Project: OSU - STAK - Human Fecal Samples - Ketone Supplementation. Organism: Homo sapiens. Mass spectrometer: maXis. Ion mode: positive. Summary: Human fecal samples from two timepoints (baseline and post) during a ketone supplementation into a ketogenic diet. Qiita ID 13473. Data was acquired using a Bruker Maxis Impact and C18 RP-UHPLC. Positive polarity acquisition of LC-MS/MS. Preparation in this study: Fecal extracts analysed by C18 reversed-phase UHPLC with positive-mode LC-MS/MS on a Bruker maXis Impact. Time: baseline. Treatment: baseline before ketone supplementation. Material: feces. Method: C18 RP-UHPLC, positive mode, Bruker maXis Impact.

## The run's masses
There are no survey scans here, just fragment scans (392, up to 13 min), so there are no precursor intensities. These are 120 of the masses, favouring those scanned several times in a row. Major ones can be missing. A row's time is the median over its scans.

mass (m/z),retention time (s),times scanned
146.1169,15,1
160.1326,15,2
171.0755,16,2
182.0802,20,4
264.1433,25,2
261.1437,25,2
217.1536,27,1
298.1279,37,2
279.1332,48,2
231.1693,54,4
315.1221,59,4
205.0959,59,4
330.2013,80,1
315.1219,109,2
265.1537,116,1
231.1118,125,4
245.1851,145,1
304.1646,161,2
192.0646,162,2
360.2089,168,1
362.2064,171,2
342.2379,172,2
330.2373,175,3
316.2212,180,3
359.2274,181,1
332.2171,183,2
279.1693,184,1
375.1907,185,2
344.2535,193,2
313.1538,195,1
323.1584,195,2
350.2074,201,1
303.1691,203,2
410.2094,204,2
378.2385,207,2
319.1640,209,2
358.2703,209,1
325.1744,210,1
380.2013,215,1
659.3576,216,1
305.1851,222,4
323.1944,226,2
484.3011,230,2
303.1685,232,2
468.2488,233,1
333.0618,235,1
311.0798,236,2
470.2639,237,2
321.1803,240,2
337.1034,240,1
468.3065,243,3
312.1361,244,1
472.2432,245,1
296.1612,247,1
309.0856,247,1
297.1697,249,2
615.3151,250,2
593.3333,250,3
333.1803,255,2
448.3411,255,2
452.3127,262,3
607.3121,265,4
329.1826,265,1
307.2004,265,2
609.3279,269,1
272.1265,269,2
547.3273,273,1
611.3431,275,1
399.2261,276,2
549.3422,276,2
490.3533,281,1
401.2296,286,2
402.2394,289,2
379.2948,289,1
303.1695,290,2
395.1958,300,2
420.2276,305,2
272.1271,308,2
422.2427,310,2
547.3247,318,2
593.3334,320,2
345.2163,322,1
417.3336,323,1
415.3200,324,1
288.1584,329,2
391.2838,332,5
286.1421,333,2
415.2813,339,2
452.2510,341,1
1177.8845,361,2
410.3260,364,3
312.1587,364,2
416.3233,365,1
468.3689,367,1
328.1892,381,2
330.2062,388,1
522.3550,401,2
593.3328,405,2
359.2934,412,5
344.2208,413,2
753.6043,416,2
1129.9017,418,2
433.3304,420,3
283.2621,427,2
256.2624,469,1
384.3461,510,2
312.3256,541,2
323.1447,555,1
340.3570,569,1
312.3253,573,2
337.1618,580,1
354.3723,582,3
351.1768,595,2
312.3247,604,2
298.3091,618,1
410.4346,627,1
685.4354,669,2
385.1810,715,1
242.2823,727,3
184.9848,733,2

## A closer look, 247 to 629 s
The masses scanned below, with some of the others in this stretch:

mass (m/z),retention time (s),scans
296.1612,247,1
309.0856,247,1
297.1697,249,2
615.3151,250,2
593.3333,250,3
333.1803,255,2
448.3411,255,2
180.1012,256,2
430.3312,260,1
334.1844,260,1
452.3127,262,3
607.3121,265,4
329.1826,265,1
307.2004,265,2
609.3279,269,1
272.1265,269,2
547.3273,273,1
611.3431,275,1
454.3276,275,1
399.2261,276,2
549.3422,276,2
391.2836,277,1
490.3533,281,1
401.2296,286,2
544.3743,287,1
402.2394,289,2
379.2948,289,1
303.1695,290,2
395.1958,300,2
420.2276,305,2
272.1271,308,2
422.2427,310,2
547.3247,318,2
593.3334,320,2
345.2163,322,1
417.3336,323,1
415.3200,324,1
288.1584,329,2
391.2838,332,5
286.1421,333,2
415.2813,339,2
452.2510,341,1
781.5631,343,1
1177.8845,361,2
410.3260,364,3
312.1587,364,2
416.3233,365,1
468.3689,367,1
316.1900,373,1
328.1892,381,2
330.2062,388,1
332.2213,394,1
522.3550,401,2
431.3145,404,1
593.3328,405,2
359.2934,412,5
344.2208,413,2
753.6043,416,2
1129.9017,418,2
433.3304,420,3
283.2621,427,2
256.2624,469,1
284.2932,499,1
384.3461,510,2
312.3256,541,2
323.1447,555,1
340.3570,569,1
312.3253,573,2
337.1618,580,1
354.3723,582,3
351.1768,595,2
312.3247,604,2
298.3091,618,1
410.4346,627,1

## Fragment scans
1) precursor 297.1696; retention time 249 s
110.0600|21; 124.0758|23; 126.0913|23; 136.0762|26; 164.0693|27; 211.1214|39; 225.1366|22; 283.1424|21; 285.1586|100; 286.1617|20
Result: Low-mass fragments fit 136.0762 C8H10NO+, 126.0913 C7H12NO+, 124.0758 C7H10NO+, 110.0600 C6H8NO+. Often a marker: 136.0762 (tyrosine immonium); isomers are possible. No confident formula. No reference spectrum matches.

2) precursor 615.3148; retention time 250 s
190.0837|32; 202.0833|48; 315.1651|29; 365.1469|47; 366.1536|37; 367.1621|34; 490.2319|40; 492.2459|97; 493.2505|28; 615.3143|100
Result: [M+Na]+ of C33H44N4O6; best candidate, uncertain: Urobilinogen, CCC1=C(C)C(Cc2[nH]c(Cc3[nH]c(CC4NC(=O)C(C)=C4CC)c(C)c3CCC(=O)O)c(CCC(=O)O)c2C)NC1=O. Likely class: Tetrapyrroles and derivatives.
Ranked candidates for C33H44N4O6 [M+Na]+:
  Urobilinogen, CCC1=C(C)C(Cc2[nH]c(Cc3[nH]c(CC4NC(=O)C(C)=C4CC)c(C)c3CCC(=O)O)c(CCC(=O)O)c2C)NC1=O 0.52
  CCC1=C(C)C(Cc2[nH]c(Cc3[nH]c(CC4NC(=O)C(CC)=C4C)c(C)c3CCC(=O)O)c(CCC(=O)O)c2C)NC1=O 0.07
  something else 0.41
Peak formulas, by exact mass:
  615.3143: precursor
  315.1651: C13H23N4O5+
  202.0833: C10H13NNaO2+
  190.0837: C9H13NNaO2+

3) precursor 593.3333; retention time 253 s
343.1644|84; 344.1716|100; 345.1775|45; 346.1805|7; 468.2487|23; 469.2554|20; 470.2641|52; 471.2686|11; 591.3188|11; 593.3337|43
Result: Appears at about the same time as scan 2, and together they fit one molecule, C33H44N4O6, as [M+Na]+ there and [M+H]+ here. The ion is then C33H45N4O6+.
Ranked candidates for C33H44N4O6 [M+H]+:
  CCC1=C(C)C(=O)NC1CC1=NC(=Cc2[nH]c(CC3NC(=O)C(CC)C3C)c(C)c2CCC(=O)O)C(CCC(=O)O)=C1C (in silico) 0.12
  CCC=C(C)C(Cc1[nH]c(C=C2N=C(CC3NC(=O)C(C)=C3CC)C(C)=C2CCC(=O)O)c(CCC(=O)O)c1C)NC=O 0.04
  something else 0.84
Peak formulas, by exact mass:
  593.3337: precursor
  470.2641: C26H36N3O5+
  468.2487: C26H34N3O5+
  344.1716: C19H24N2O4+•
  343.1644: C19H23N2O4+

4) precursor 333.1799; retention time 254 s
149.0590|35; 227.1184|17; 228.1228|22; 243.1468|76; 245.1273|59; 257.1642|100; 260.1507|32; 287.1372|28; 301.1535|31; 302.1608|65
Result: Likely formula C18H24N2O4 ([M+H]+, ion C18H25N2O4+).
Peak formulas, by exact mass:
  302.1608: C17H22N2O3+•
  301.1535: C17H21N2O3+ (CH4O lost)
  287.1372: C16H19N2O3+ (C2H6O lost)
  260.1507: C15H20N2O2+•
  257.1642: C16H21N2O+ (C2H4O3 lost)
  245.1273: C14H17N2O2+ (C4H8O2 lost)
  228.1228: C11H18NO4+
  227.1184: C14H15N2O+
  149.0590: C9H9O2+

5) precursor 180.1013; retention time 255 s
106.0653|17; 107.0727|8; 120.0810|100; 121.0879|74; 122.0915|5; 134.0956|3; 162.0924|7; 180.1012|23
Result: Composition C10H14NO2+; not identified further. Possibly formed in the source.
Peak formulas, by exact mass:
  180.1012: precursor
  121.0879: C8H11N+•
  120.0810: C8H10N+ (C2H4O2 lost)
  106.0653: C7H8N+ (C3H6O2 lost)

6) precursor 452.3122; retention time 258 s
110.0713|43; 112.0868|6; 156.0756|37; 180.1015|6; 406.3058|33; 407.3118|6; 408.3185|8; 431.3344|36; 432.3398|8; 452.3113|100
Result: Likely formula C24H41N3O5 ([M+H]+, ion C24H42N3O5+).
Ranked candidates for C24H41N3O5 [M+H]+:
  O=C(O)CCCCCCCCCCCCCCCCC(=O)NC(Cc1cnc[nH]1)C(=O)O (in silico) 0.12
  O=C(CCCCCCCC1OC1CCCCCCCCO)NC(Cc1cnc[nH]1)C(=O)O (in silico) 0.04
  something else 0.84
Peak formulas, by exact mass:
  452.3113: precursor
  406.3058: C23H40N3O3+ (CH2O2 lost)
  180.1015: C10H14NO2+
  156.0756: C6H10N3O2+
  112.0868: C5H10N3+
  110.0713: C5H8N3+

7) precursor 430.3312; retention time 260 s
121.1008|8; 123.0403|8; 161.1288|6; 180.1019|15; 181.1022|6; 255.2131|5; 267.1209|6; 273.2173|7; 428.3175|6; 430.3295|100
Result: Tentative composition C27H44NO3+.

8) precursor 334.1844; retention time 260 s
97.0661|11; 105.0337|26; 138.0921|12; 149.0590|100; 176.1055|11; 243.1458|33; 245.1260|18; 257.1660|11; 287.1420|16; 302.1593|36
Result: Tentative composition C18H25N2O4+. What was isolated is the M+1 isotope of that ion.

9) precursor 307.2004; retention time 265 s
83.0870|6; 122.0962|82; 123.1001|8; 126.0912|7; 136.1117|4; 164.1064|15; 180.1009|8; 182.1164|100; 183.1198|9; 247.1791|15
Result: Tentative composition C17H27N2O3+.
Peak formulas, by exact mass:
  247.1791: C15H23N2O+ (C2H4O2 lost)
  182.1164: C10H16NO2+
  180.1009: C10H14NO2+
  164.1064: C10H14NO+
  136.1117: C9H14N+
  126.0912: C7H12NO+
  122.0962: C8H12N+

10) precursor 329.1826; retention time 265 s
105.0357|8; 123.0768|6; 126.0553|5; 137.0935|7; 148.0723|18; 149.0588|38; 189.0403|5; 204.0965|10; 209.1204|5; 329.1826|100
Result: Tentative composition C17H26N2NaO3+. This scan alone may not settle the call.
Peak formulas, by exact mass:
  329.1826: precursor
  209.1204: C15H15N+•
  149.0588: C9H9O2+
  148.0723: C7H11NNaO+
  137.0935: C7H14NaO+
  126.0553: C6H8NO2+

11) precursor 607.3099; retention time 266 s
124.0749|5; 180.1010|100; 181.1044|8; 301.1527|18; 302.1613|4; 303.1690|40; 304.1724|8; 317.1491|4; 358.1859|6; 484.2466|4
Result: Likely formula C33H42N4O7 ([M+H]+, ion C33H43N4O7+).
Peak formulas, by exact mass:
  358.1859: C17H28NO7+
  317.1491: C17H21N2O4+
  303.1690: C17H23N2O3+
  301.1527: C17H21N2O3+
  180.1010: C10H14NO2+
  124.0749: C7H10NO+

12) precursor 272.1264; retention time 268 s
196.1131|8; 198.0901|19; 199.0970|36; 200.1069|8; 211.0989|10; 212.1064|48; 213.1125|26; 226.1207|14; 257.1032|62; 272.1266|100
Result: Likely formula C16H17NO3 ([M+H]+, ion C16H18NO3+).
Peak formulas, by exact mass:
  272.1266: precursor
  257.1032: C15H15NO3+•
  212.1064: C14H14NO+ (C2H4O2 lost)
  211.0989: C14H13NO+•
  200.1069: C13H14NO+ (C3H4O2 lost)
  198.0901: C13H12NO+ (C3H6O2 lost)

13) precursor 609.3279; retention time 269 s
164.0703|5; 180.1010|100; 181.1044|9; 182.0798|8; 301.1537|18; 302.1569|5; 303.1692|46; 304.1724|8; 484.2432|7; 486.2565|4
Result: Likely formula C33H44N4O7 ([M+H]+, ion C33H45N4O7+).
Peak formulas, by exact mass:
  486.2565: C26H36N3O6+
  484.2432: C26H34N3O6+
  303.1692: C17H23N2O3+
  301.1537: C17H21N2O3+
  182.0798: C9H12NO3+
  180.1010: C10H14NO2+
  164.0703: C9H10NO2+

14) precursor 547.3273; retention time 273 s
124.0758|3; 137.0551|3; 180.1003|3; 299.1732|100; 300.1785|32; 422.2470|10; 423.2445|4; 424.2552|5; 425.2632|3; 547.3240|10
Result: Likely formula C32H42N4O4 ([M+H]+, ion C32H43N4O4+).
Peak formulas, by exact mass:
  547.3240: precursor
  422.2470: C30H32NO+
  299.1732: C18H23N2O2+

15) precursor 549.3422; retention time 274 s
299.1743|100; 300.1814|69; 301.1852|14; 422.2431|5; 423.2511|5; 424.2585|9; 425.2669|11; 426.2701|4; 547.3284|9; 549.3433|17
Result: Likely formula C32H44N4O4 ([M+H]+, ion C32H45N4O4+). This scan alone may not settle the call.
Peak formulas, by exact mass:
  549.3433: precursor
  425.2669: C27H37O4+
  424.2585: C25H34N3O3+
  423.2511: C27H35O4+
  422.2431: C25H32N3O3+
  300.1814: C18H24N2O2+•
  299.1743: C18H23N2O2+

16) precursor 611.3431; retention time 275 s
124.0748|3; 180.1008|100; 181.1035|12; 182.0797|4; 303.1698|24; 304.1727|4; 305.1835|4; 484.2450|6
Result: Likely formula C33H46N4O7 ([M+H]+, ion C33H47N4O7+).
Peak formulas, by exact mass:
  303.1698: C17H23N2O3+
  180.1008: C10H14NO2+

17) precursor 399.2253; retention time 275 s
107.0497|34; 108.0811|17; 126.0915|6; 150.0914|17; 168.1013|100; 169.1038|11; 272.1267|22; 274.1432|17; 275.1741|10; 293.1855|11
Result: Likely formula C23H30N2O4 ([M+H]+, ion C23H31N2O4+).
Peak formulas, by exact mass:
  293.1855: C16H25N2O3+
  275.1741: C16H23N2O2+
  274.1432: C16H20NO3+
  272.1267: C16H18NO3+
  168.1013: C9H14NO2+
  150.0914: C9H12NO+
  126.0915: C7H12NO+
  108.0811: C7H10N+
  107.0497: C7H7O+

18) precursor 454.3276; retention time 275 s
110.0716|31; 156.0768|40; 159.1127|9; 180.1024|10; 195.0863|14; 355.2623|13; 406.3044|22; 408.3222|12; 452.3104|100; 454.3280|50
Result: Tentative composition C27H45NNaO3+. This ion alone may not settle the call.

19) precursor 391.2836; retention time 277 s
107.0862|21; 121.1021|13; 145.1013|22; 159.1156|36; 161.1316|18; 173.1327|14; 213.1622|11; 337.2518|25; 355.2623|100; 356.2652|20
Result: Composition C24H39O4+; not identified further.
Peak formulas, by exact mass:
  355.2623: C24H35O2+ (2 H2O lost)
  337.2518: C24H33O+ (3 H2O lost)
  213.1622: C16H21+
  173.1327: C13H17+
  161.1316: C12H17+
  159.1156: C12H15+
  145.1013: C11H13+
  107.0862: C8H11+

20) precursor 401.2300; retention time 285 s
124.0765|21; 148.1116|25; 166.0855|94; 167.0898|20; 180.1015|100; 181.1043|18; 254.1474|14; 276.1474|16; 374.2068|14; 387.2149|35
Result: Low-mass fragments fit 148.1116 C10H14N+. No confident formula. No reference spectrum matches.

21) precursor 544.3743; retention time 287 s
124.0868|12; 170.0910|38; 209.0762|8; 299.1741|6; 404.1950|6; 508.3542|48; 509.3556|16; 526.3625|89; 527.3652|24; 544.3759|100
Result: Likely formula C31H49N3O5 ([M+H]+, ion C31H50N3O5+). Likely class: Steroids and steroid derivatives.
Ranked candidates for C31H49N3O5 [M+H]+:
  CC(CCC(=O)O)C1CCC2C3C(O)CC4CC(NC(Cc5cncn5C)C(=O)O)CCC4(C)C3CCC12C 0.19
  CC(CCC(=O)NC(Cc1cncn1C)C(=O)O)C1CCC2C3CCC4CC(O)CCC4(C)C3CC(O)C12C (in silico) 0.10
  CC(CCC(=O)NC(Cc1cncn1C)C(=O)O)C1CCC2C3C(O)CC4CC(O)CCC4(C)C3CCC12C (in silico) 0.07
  something else 0.64
Peak formulas, by exact mass:
  544.3759: precursor
  526.3625: C31H48N3O4+ (H2O lost)
  508.3542: C31H46N3O3+ (2 H2O lost)
  299.1741: C18H23N2O2+
  170.0910: C7H12N3O2+
  124.0868: C6H10N3+

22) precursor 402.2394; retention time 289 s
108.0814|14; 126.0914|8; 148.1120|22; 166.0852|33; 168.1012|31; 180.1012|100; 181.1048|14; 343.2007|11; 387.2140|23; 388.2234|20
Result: Low-mass fragments fit 148.1120 C10H14N+, 126.0914 C7H12NO+. No confident formula. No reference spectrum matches.

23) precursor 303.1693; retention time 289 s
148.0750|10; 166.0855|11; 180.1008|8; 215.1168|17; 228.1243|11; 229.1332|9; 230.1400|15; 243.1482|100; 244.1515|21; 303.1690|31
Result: [M+H]+ of C17H22N2O3; a weak lead is CCC1=C(C)C(=O)NC1=Cc1[nH]c(C)c(CCC(=O)O)c1C or something close to it.
Ranked candidates for C17H22N2O3 [M+H]+:
  CCC1=C(C)C(=O)NC1=Cc1[nH]c(C)c(CCC(=O)O)c1C 0.20
  CCC1=C(CC)C(=Cc2[nH]cc(CCC(=O)O)c2C)NC1=O 0.04
  CCC1=C(C)C(=O)NC1=Cc1cc(C)c(CCCC(=O)O)[nH]1 0.03
  something else 0.73
Peak formulas, by exact mass:
  303.1690: precursor
  243.1482: C15H19N2O+ (C2H4O2 lost)
  230.1400: C14H18N2O+•
  229.1332: C14H17N2O+ (C3H6O2 lost)
  228.1243: C14H16N2O+•
  215.1168: C13H15N2O+ (C4H8O2 lost)
  180.1008: C10H14NO2+
  166.0855: C9H12NO2+
  148.0750: C9H10NO+

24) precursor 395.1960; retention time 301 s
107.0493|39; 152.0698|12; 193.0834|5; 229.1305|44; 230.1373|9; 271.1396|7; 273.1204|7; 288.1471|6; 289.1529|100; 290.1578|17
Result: Likely formula C23H26N2O4 ([M+H]+, ion C23H27N2O4+).
Peak formulas, by exact mass:
  289.1529: C16H21N2O3+
  230.1373: C11H20NO4+
  152.0698: C8H10NO2+
  107.0493: C7H7O+

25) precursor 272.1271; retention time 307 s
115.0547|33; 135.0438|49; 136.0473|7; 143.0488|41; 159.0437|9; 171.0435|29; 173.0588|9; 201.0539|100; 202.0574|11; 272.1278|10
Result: Neutral formula C16H17NO3 ([M+H]+); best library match Piperyline, SMILES O=C(C=CC=Cc1ccc2c(c1)OCO2)N1CCCC1.
Peak formulas, by exact mass:
  272.1278: precursor
  201.0539: C12H9O3+ (C4H9N lost)
  173.0588: C11H9O2+ (C5H9NO lost)
  171.0435: C11H7O2+
  159.0437: C10H7O2+
  143.0488: C10H7O+
  135.0438: C8H7O2+
  115.0547: C9H7+

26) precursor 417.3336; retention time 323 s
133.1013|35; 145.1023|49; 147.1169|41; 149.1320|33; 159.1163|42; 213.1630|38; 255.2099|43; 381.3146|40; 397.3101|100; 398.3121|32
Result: Composition C27H45O3+; not identified further. Likely class: Steroids and steroid derivatives.
Ranked candidates:
  5alpha-Cholest-25-ene-3alpha,7alpha,12alpha,26-tetrol, CC(=CO)CCCC(C)C1CCC2C3C(O)CC4CC(O)CCC4(C)C3CC(O)C12C as [M+H-H2O]+ 0.06
  3beta,12alpha-Dihydroxy-5beta-cholestan-26-oic acid, CC(CCCC(C)C1CCC2C3CCC4CC(O)CCC4(C)C3CC(O)C12C)C(=O)O as [M+H-H2O]+ 0.05
  3beta,7beta-Dihydroxy-5beta-cholestan-26-oic acid, CC(CCCC(C)C1CCC2C3C(O)CC4CC(O)CCC4(C)C3CCC12C)C(=O)O as [M+H-H2O]+ 0.04
  Secalciferol, C=C1CCC(O)CC1=CC=C1CCCC2(C)C1CCC2C(C)CCC(O)C(C)(C)O as [M+H]+ 0.03
  something else 0.82
Peak formulas, by exact mass:
  381.3146: C27H41O+ (2 H2O lost)
  255.2099: C19H27+
  213.1630: C16H21+
  159.1163: C12H15+
  149.1320: C11H17+
  147.1169: C11H15+
  133.1013: C10H13+

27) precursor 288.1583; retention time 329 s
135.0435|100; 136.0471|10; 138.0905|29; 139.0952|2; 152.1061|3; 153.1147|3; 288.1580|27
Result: C17H21NO3, seen as [M+H]+. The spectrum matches Piperanine, O=C(C=CCCc1ccc2c(c1)OCO2)N1CCCCC1 (MSI level 2).
Peak formulas, by exact mass:
  288.1580: precursor
  152.1061: C9H14NO+
  138.0905: C8H12NO+
  135.0435: C8H7O2+ methylenedioxybenzyl or methoxybenzoyl

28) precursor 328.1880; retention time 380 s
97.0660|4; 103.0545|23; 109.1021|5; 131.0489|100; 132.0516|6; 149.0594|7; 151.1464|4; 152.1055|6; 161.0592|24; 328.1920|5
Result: Composition C20H26NO3+; not identified further.
Peak formulas, by exact mass:
  328.1920: precursor
  161.0592: C10H9O2+
  149.0594: C9H9O2+
  131.0489: C9H7O+
  103.0545: C8H7+

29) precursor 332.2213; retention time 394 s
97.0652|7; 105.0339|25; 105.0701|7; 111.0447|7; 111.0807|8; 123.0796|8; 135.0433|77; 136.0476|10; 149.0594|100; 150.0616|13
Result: Tentative composition C20H30NO3+.
Peak formulas, by exact mass:
  149.0594: C9H9O2+
  135.0433: C8H7O2+
  123.0796: C8H11O+
  111.0807: C7H11O+
  111.0447: C6H7O2+
  105.0701: C8H9+
  105.0339: C7H5O+
  97.0652: C6H9O+

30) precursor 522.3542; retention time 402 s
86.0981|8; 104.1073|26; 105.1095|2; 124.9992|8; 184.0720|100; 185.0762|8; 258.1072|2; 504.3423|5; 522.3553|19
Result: LPC 18:1, C26H52NO7P, [M+H]+; lysophosphatidylcholine by its class-specific fragments.
Peak formulas, by exact mass:
  522.3553: precursor
  504.3423: C26H51NO6P+ (H2O lost)
  184.0720: C5H15NO4P+
  124.9992: C2H6O4P+
  104.1073: C5H14NO+

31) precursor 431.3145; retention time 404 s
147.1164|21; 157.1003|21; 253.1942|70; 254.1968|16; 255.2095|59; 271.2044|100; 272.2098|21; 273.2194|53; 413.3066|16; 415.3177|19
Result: Composition C27H43O4+; not identified further. Likely class: Steroids and steroid derivatives.
Peak formulas, by exact mass:
  273.2194: C19H29O+
  271.2044: C19H27O+
  255.2095: C19H27+
  253.1942: C19H25+
  157.1003: C12H13+
  147.1164: C11H15+

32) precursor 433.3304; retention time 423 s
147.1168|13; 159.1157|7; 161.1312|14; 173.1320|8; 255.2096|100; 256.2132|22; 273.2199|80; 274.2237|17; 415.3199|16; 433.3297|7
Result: Composition C27H45O4+; not identified further.
Peak formulas, by exact mass:
  433.3297: precursor
  415.3199: C27H43O3+ (H2O lost)
  273.2199: C19H29O+
  255.2096: C19H27+
  173.1320: C13H17+
  161.1312: C12H17+
  159.1157: C12H15+
  147.1168: C11H15+

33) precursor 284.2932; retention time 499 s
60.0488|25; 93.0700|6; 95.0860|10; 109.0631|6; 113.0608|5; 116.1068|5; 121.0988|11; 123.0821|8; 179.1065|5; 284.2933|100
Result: Tentative composition C18H38NO+.

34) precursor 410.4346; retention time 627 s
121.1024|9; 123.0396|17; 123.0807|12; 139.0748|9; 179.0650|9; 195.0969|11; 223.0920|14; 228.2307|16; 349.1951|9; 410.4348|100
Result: Low-mass fragments fit 123.0807 C8H11O+. No confident formula. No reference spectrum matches.

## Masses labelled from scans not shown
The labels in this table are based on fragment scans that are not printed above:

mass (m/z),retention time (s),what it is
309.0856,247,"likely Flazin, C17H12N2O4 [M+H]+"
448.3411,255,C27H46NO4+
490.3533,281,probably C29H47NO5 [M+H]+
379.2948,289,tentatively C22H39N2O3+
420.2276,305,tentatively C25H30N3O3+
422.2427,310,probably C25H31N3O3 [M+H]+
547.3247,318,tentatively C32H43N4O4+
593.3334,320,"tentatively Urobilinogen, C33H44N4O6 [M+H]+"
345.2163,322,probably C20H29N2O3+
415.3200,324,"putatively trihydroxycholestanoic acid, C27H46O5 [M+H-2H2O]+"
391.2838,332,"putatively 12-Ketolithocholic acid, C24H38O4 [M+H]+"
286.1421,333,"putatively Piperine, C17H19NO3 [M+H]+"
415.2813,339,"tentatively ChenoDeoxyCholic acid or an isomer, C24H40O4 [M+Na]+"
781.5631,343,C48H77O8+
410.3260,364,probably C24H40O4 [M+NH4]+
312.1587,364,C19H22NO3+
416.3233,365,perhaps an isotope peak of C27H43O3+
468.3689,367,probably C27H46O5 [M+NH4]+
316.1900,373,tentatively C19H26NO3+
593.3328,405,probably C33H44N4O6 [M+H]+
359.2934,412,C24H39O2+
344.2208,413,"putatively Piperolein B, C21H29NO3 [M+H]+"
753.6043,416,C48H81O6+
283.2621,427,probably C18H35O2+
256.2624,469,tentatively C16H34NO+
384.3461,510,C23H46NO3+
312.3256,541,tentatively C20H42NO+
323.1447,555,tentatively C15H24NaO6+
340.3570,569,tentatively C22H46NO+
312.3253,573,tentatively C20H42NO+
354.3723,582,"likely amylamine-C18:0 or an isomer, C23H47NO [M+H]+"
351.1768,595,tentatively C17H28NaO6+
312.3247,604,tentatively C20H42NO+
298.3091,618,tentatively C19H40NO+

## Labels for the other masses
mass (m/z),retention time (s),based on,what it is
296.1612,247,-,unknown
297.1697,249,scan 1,unknown
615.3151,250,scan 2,"tentatively Urobilinogen, C33H44N4O6 [M+Na]+"
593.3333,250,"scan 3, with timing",probably [M+H]+ of the molecule that gives 615.3151 (tentatively Urobilinogen)
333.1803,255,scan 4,probably C18H24N2O4 [M+H]+
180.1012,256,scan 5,C10H14NO2+
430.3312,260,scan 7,tentatively C27H44NO3+
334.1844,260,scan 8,perhaps an isotope peak of C18H25N2O4+
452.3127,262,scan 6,probably C24H41N3O5 [M+H]+
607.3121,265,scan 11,probably C33H42N4O7 [M+H]+
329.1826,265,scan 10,tentatively C17H26N2NaO3+
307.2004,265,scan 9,tentatively C17H27N2O3+
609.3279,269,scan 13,probably C33H44N4O7 [M+H]+
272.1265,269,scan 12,probably C16H17NO3 [M+H]+
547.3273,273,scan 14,probably C32H42N4O4 [M+H]+
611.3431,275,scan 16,probably C33H46N4O7 [M+H]+
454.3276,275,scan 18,tentatively C27H45NNaO3+
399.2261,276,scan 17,probably C23H30N2O4 [M+H]+
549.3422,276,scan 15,probably C32H44N4O4 [M+H]+
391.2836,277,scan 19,C24H39O4+
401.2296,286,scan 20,unknown
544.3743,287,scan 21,probably C31H49N3O5 [M+H]+
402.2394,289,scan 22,unknown
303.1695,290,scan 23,"tentatively CCC1=C(C)C(=O)NC1=Cc1[nH]c(C)c(CCC(=O)O)c1C or an isomer, C17H22N2O3 [M+H]+"
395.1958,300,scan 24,probably C23H26N2O4 [M+H]+
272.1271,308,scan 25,"putatively Piperyline, C16H17NO3 [M+H]+"
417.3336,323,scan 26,C27H45O3+
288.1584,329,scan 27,"putatively Piperanine, C17H21NO3 [M+H]+"
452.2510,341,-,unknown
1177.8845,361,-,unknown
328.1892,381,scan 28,C20H26NO3+
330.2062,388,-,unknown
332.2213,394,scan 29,tentatively C20H30NO3+
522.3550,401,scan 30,"LPC 18:1, C26H52NO7P [M+H]+"
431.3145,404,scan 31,C27H43O4+
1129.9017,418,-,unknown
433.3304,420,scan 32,C27H45O4+
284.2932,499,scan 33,tentatively C18H38NO+
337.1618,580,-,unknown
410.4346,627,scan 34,unknown

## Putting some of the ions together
- At 250 s, 2 masses probably come from one molecule, tentatively Urobilinogen (C33H44N4O6): 615.3151 [M+Na]+ and 593.3333 [M+H]+.